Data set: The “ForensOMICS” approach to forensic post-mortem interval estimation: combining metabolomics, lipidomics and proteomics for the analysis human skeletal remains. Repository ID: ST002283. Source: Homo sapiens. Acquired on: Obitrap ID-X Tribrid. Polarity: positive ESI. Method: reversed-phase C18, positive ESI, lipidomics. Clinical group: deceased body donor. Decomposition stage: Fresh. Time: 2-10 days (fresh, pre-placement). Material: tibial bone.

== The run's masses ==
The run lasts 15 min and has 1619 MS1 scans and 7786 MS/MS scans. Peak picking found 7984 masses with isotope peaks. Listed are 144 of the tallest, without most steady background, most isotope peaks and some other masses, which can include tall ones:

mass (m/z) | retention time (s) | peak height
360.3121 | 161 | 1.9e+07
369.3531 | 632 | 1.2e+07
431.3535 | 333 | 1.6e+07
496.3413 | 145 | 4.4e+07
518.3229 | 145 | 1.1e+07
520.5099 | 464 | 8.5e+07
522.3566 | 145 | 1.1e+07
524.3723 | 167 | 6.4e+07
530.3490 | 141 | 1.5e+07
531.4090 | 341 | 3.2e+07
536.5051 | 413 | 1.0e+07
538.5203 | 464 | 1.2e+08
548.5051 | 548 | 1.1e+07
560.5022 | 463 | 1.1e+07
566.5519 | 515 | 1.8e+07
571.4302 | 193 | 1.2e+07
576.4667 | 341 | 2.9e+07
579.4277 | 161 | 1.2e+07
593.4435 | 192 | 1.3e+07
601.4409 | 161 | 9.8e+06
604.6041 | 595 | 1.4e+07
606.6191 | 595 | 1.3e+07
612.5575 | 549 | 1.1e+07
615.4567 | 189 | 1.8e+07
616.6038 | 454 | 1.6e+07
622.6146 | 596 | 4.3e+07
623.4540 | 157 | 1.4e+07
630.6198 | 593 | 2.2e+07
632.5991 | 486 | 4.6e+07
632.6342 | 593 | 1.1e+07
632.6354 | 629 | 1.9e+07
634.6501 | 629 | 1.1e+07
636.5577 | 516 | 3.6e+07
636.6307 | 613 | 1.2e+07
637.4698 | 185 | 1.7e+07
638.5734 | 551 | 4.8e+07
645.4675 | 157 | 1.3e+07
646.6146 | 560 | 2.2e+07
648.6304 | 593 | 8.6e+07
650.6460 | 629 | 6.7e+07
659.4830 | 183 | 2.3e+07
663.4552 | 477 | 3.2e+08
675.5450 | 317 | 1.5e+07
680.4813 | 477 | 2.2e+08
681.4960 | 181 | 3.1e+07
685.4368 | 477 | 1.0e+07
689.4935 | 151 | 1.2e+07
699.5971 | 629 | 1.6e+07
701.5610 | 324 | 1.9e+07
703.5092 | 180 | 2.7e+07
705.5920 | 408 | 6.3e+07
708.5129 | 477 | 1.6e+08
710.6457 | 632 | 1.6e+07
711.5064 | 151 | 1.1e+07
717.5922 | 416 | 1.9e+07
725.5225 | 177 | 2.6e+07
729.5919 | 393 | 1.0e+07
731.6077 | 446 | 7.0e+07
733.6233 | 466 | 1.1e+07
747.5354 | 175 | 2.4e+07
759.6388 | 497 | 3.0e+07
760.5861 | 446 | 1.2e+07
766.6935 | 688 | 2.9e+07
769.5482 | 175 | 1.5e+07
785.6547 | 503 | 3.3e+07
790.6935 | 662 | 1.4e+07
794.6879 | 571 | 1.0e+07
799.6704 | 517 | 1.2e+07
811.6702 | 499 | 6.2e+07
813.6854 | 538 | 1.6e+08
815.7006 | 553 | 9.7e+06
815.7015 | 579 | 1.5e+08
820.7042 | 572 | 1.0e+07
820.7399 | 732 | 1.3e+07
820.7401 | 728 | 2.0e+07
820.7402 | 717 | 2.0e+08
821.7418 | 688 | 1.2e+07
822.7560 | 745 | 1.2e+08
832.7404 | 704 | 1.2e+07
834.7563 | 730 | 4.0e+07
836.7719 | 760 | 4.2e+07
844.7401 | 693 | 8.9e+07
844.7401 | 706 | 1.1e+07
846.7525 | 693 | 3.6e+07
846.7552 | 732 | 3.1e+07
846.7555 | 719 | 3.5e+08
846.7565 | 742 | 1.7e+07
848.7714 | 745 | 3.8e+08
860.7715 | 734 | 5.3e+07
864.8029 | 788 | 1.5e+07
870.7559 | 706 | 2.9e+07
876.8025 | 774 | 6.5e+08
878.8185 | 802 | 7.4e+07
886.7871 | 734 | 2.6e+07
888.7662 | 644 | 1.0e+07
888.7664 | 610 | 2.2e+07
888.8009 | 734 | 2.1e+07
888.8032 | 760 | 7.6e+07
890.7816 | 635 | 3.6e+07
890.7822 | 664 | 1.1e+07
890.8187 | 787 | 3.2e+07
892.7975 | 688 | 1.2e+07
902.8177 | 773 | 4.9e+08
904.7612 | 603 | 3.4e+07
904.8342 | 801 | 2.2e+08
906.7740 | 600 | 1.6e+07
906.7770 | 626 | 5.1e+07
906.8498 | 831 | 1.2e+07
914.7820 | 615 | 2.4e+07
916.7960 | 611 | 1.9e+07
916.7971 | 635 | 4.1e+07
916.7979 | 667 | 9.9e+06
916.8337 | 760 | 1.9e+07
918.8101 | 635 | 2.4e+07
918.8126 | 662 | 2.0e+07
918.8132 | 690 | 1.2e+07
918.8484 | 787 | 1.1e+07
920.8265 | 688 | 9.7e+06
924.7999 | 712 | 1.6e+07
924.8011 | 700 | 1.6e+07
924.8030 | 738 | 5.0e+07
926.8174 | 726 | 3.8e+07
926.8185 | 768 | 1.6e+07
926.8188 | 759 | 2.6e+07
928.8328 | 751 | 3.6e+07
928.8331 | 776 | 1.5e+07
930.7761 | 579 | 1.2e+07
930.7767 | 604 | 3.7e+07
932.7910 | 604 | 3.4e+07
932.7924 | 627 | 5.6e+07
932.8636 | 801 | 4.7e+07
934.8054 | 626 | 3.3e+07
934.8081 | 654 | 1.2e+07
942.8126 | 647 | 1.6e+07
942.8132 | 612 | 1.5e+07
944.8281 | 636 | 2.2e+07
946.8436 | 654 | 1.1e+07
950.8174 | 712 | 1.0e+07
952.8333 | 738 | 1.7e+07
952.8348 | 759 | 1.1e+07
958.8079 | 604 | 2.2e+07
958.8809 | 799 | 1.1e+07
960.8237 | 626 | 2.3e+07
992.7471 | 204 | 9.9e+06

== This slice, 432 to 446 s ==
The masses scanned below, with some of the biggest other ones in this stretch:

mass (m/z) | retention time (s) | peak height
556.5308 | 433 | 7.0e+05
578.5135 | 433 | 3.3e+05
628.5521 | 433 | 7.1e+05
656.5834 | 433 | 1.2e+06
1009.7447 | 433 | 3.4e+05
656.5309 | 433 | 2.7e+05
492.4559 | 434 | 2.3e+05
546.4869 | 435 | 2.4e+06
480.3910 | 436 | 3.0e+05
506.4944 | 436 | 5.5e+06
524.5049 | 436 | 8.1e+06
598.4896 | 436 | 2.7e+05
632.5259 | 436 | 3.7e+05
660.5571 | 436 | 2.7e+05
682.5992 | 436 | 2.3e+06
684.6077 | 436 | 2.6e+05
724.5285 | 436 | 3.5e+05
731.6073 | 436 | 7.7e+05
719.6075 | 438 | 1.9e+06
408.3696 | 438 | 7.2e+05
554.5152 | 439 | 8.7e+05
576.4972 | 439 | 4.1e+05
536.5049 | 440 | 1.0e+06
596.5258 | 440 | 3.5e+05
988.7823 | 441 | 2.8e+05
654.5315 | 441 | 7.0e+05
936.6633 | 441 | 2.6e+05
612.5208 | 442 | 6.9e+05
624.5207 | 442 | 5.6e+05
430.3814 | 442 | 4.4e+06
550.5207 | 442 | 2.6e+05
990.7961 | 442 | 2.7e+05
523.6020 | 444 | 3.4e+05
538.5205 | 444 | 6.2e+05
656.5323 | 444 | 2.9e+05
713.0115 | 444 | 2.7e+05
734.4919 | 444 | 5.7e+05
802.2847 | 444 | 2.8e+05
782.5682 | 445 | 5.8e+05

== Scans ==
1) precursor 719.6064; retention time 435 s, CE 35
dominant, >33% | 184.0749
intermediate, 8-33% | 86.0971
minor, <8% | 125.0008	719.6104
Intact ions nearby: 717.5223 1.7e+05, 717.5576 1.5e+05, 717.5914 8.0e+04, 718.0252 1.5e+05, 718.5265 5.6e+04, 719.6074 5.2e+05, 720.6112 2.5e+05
Ion C40H84N2O6P+, likely [M+H]+ of C40H83N2O6P; structure open.
Fragment ions: 719.6104: precursor; 184.0749: C12H10NO+; 125.0008: C2H6O4P+; 86.0971: C5H12N+

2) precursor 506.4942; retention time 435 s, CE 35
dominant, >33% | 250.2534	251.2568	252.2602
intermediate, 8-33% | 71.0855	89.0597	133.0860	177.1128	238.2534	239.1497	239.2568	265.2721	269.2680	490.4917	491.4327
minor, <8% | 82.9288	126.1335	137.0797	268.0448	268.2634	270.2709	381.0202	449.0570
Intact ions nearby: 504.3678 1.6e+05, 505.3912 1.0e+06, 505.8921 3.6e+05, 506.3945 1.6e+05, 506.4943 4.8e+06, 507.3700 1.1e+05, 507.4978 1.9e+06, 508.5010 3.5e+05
Ion formula probably C33H64NO2+. Much of the strong signal is not assigned to this ion.

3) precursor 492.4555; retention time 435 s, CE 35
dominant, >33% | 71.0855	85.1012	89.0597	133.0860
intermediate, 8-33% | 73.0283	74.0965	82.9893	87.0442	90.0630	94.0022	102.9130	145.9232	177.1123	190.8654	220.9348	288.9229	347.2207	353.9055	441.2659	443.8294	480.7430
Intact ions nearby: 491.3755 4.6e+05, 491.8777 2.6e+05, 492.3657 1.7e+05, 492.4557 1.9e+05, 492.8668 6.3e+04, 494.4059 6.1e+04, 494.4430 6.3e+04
By mass alone: 89.0597 C4H9O2+, 87.0442 C4H7O2+, 85.1012 C6H13+, 74.0965 C4H12N+, 73.0283 C3H5O2+, 71.0855 C5H11+. Often a marker: 89.0597 (polyethylene glycol unit); isomers are possible. The spectrum may be mixed.

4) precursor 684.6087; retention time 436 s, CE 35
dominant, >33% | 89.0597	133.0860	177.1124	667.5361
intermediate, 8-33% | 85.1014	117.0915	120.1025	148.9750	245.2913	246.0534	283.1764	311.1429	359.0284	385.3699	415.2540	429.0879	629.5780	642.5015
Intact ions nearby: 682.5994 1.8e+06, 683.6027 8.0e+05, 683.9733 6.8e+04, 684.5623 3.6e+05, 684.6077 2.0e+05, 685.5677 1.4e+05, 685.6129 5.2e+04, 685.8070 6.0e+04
By mass alone: 120.1025 C5H14NO2+, 117.0915 C6H13O2+, 89.0597 C4H9O2+, 85.1014 C6H13+. Often a marker: 89.0597 (polyethylene glycol unit); isomers are possible. The spectrum may be mixed.

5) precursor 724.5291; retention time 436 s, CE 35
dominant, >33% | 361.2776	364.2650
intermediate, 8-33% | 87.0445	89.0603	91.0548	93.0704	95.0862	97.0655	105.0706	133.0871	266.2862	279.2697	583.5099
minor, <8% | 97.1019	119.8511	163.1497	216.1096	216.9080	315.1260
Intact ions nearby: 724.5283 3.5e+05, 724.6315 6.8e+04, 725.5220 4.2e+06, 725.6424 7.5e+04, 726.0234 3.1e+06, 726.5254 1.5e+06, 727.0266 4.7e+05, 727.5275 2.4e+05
Tentatively the lipid PE O-36:5 (C41H74NO7P, [M+H]+).
Fragment ions: 583.5099: C39H67O3+; 364.2650: C25H34NO+; 361.2776: C26H35N+•; 105.0706: C8H9+; 97.1019: C7H13+; 97.0655: C6H9O+; 95.0862: C7H11+; 93.0704: C7H9+; 91.0548: C7H7+; 87.0445: C4H7O2+

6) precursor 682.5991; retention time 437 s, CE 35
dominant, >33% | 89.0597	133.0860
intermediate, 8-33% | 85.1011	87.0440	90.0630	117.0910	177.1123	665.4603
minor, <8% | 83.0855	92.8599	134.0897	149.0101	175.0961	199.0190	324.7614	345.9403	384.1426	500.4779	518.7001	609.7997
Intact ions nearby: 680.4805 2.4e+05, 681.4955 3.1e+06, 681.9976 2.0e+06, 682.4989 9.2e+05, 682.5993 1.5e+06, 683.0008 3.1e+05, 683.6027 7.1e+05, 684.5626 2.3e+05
Ion formula probably C41H80NO6+. The spectrum may be mixed.
Fragment ions: 175.0961: C8H15O4+; 117.0910: C6H13O2+; 87.0440: C4H7O2+; 85.1011: C6H13+; 83.0855: C6H11+

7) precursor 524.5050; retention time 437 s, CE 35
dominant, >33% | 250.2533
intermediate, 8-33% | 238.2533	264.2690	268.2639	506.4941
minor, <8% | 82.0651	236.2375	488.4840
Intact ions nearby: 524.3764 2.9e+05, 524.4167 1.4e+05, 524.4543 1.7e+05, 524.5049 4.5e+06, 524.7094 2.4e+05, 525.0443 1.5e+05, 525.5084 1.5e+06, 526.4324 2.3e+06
Ion C33H66NO3+, likely [M+H]+ of C33H65NO3; structure open.
Fragment ions: 506.4941: C33H64NO2+; 488.4840: C33H62NO+; 268.2639: C17H34NO+; 264.2690: C18H34N+; 250.2533: C17H32N+; 238.2533: C16H32N+

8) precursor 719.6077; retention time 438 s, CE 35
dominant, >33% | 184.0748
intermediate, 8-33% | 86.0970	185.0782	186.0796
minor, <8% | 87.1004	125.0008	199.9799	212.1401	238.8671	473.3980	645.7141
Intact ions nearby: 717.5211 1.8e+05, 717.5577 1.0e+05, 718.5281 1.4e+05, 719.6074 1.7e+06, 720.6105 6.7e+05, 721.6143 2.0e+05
[M+H]+ of SM 35:0;O2, C40H83N2O6P (rule-based lipid annotation).
Fragment ions: 184.0748: C12H10NO+; 125.0008: C2H6O4P+; 86.0970: C5H12N+

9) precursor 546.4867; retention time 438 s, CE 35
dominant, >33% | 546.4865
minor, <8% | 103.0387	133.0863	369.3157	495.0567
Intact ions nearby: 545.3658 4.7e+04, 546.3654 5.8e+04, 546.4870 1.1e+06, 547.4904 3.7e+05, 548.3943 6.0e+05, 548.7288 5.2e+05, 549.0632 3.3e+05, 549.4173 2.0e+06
Comes out with scan 7, and the two masses fit one molecule, C33H65NO3, as [M+H]+ there and [M+Na]+ here. Lipid Cer 33:1;O2 (C33H65NO3, [M+Na]+); chains and positions are not fixed. Another ion of the same compound would help confirm this.
Fragment ions: 546.4865: precursor; 103.0387: C4H7O3+

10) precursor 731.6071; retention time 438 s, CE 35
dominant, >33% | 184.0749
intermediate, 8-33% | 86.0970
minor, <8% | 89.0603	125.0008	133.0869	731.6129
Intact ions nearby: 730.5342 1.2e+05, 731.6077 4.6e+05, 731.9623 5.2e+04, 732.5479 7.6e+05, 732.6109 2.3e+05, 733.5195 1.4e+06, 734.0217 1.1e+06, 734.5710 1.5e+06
Level 3: SM 36:1;O2 | C41H83N2O6P | [M+H]+.
Fragment ions: 731.6129: precursor; 184.0749: C12H10NO+; 125.0008: C2H6O4P+; 86.0970: C5H12N+

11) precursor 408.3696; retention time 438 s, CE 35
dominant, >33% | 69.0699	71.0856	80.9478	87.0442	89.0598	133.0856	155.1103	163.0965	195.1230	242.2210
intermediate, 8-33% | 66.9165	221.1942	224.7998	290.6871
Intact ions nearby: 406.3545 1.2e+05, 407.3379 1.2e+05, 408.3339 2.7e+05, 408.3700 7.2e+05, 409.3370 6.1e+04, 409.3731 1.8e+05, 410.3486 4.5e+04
Ion formula probably C22H50NO5+. This spectrum alone may not be enough to confirm it.
Chance of each structure for C22H46O5 [M+NH4]+: 0.16 2-[2-[2-(2-tetradecoxyethoxy)ethoxy]ethoxy]ethanol, CCCCCCCCCCCCCCOCCOCCOCCOCCO; 0.84 none of these
Fragment ions: 195.1230: C8H19O5+; 163.0965: C7H15O4+; 87.0442: C4H7O2+; 71.0856: C5H11+; 69.0699: C5H9+

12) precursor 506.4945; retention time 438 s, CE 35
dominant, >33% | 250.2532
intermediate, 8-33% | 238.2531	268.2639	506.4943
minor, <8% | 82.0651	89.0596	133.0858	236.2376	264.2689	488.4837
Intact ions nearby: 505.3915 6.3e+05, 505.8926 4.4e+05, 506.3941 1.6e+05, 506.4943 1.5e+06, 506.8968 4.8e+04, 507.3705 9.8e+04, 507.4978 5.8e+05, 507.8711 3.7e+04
Elutes with scan 7, and together they fit one molecule, C33H65NO3, as [M+H]+ there and [M+H-H2O]+ here. That would make the ion C33H64NO2+.
Fragment ions: 506.4943: precursor; 268.2639: C17H34NO+; 264.2689: C18H34N+; 250.2532: C17H32N+; 238.2531: C16H32N+; 82.0651: C5H8N+

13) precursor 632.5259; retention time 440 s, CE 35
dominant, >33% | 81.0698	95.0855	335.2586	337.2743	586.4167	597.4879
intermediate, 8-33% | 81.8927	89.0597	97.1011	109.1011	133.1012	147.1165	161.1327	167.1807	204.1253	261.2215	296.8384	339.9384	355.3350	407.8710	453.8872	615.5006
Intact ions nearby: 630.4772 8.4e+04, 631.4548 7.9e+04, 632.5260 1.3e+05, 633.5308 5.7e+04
Lipid: DG 18:2_18:3 (C39H66O5, [M+NH4]+).
Fragment ions: 615.5006: C39H67O5+; 597.4879: C39H65O4+; 355.3350: C26H43+; 337.2743: C21H37O3+; 335.2586: C21H35O3+; 261.2215: C18H29O+; 161.1327: C12H17+; 147.1165: C11H15+; 109.1011: C8H13+; 97.1011: C7H13+; 95.0855: C7H11+; 81.0698: C6H9+

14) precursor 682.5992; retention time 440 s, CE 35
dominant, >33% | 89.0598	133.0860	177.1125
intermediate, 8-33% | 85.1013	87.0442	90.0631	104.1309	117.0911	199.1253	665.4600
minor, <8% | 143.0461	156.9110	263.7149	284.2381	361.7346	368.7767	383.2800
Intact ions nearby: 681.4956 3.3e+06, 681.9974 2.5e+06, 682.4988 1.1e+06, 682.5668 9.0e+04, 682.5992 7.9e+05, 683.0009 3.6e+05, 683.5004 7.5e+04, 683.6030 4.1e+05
Ion formula probably C41H80NO6+. The spectrum may be mixed.
Fragment ions: 383.2800: C22H39O5+; 284.2381: C20H30N+; 117.0911: C6H13O2+; 87.0442: C4H7O2+; 85.1013: C6H13+

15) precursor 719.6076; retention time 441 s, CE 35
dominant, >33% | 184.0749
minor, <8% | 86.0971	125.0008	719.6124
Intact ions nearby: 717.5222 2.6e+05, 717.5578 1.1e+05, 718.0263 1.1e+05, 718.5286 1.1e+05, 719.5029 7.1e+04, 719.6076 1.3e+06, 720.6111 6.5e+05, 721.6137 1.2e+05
Ion C40H84N2O6P+, likely [M+H]+ of C40H83N2O6P; structure open.
Fragment ions: 719.6124: precursor; 184.0749: C12H10NO+; 125.0008: C2H6O4P+; 86.0971: C5H12N+

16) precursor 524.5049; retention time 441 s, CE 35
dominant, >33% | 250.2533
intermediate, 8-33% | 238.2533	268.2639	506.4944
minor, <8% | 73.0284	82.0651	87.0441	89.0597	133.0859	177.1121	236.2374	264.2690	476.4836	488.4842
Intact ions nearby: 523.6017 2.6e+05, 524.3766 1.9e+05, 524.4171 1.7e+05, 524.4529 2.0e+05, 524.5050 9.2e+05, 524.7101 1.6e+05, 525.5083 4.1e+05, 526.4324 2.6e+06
Comes out with scan 9, and together they fit one molecule, C33H65NO3, as [M+Na]+ there and [M+H]+ here. That would make the ion C33H66NO3+.
Fragment ions: 506.4944: C33H64NO2+; 488.4842: C33H62NO+; 268.2639: C17H34NO+; 264.2690: C18H34N+; 250.2533: C17H32N+; 238.2533: C16H32N+

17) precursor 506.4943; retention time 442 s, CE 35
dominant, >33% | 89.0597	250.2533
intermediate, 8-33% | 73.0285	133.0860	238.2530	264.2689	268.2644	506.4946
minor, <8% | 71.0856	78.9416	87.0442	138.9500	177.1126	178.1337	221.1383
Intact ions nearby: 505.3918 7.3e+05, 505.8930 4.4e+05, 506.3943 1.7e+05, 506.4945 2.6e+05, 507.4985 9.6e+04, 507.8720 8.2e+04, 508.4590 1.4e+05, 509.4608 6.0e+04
Elutes with scan 7, and together they fit one molecule, C33H65NO3, as [M+H]+ there and [M+H-H2O]+ here. So this ion is probably C33H64NO2+.
Fragment ions: 506.4946: precursor; 268.2644: C17H34NO+; 264.2689: C18H34N+; 250.2533: C17H32N+; 238.2530: C16H32N+; 87.0442: C4H7O2+; 73.0285: C3H5O2+; 71.0856: C5H11+

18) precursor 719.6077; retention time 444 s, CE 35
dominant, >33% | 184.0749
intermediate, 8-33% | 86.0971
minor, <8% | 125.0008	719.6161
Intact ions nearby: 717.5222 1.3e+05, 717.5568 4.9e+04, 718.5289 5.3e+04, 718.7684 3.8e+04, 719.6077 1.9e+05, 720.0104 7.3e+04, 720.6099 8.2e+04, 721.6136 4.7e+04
[M+H]+ of SM 35:0;O2, C40H83N2O6P (rule-based lipid annotation). Only the total of carbons and double bonds is known.
Fragment ions: 184.0749: C12H10NO+; 125.0008: C2H6O4P+; 86.0971: C5H12N+

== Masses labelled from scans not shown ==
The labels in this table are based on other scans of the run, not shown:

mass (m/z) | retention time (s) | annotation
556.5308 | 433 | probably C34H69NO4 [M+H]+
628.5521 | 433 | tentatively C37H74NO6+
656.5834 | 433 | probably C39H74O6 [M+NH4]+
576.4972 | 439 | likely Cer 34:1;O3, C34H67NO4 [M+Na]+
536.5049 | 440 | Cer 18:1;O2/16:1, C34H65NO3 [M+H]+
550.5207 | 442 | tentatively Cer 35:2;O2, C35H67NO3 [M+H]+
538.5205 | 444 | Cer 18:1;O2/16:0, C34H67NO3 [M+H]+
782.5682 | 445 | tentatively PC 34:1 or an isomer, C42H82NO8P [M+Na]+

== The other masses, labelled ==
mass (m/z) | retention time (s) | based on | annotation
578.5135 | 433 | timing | probably [M+Na]+ of the molecule that gives 556.5308 (C34H69NO4)
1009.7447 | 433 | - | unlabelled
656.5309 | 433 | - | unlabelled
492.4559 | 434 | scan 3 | unlabelled
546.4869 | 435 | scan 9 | likely Cer 33:1;O2, C33H65NO3 [M+Na]+
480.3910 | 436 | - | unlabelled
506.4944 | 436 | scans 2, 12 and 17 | probably C33H65NO3 [M+H-H2O]+
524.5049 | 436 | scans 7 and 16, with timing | probably [M+H]+ of the molecule that gives 546.4869 (likely Cer 33:1;O2)
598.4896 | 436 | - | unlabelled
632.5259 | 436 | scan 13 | DG 18:2_18:3, C39H66O5 [M+NH4]+
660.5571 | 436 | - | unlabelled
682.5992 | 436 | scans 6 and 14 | tentatively C41H80NO6+ (the spectrum may be mixed)
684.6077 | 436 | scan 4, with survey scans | probably an isotope peak of 682.5992
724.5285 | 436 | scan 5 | tentatively PE O-36:5, C41H74NO7P [M+H]+
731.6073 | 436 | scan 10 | SM 36:1;O2, C41H83N2O6P [M+H]+
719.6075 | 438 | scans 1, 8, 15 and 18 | SM 35:0;O2, C40H83N2O6P [M+H]+
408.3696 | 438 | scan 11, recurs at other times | tentatively C22H50NO5+ (perhaps background, or a peak's tail)
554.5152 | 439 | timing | probably [M+H]+ of the molecule that gives 576.4972 (likely Cer 34:1;O3)
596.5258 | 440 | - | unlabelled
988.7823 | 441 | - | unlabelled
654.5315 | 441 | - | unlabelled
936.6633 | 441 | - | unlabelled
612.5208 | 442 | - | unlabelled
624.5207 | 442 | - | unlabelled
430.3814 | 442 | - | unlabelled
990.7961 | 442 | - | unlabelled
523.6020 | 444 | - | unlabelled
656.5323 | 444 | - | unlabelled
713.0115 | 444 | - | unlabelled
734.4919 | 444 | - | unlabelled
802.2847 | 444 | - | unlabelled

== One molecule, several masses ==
- At 433 s, 2 masses probably come from one molecule, C34H69NO4: 556.5308 [M+H]+ and 578.5135 [M+Na]+.
- At 435 s, 2 masses probably come from one molecule, likely Cer 33:1;O2 (C33H65NO3): 546.4869 [M+Na]+ and 524.5049 [M+H]+.
- At 439 s, 2 masses probably come from one molecule, likely Cer 34:1;O3 (C34H67NO4): 576.4972 [M+Na]+ and 554.5152 [M+H]+.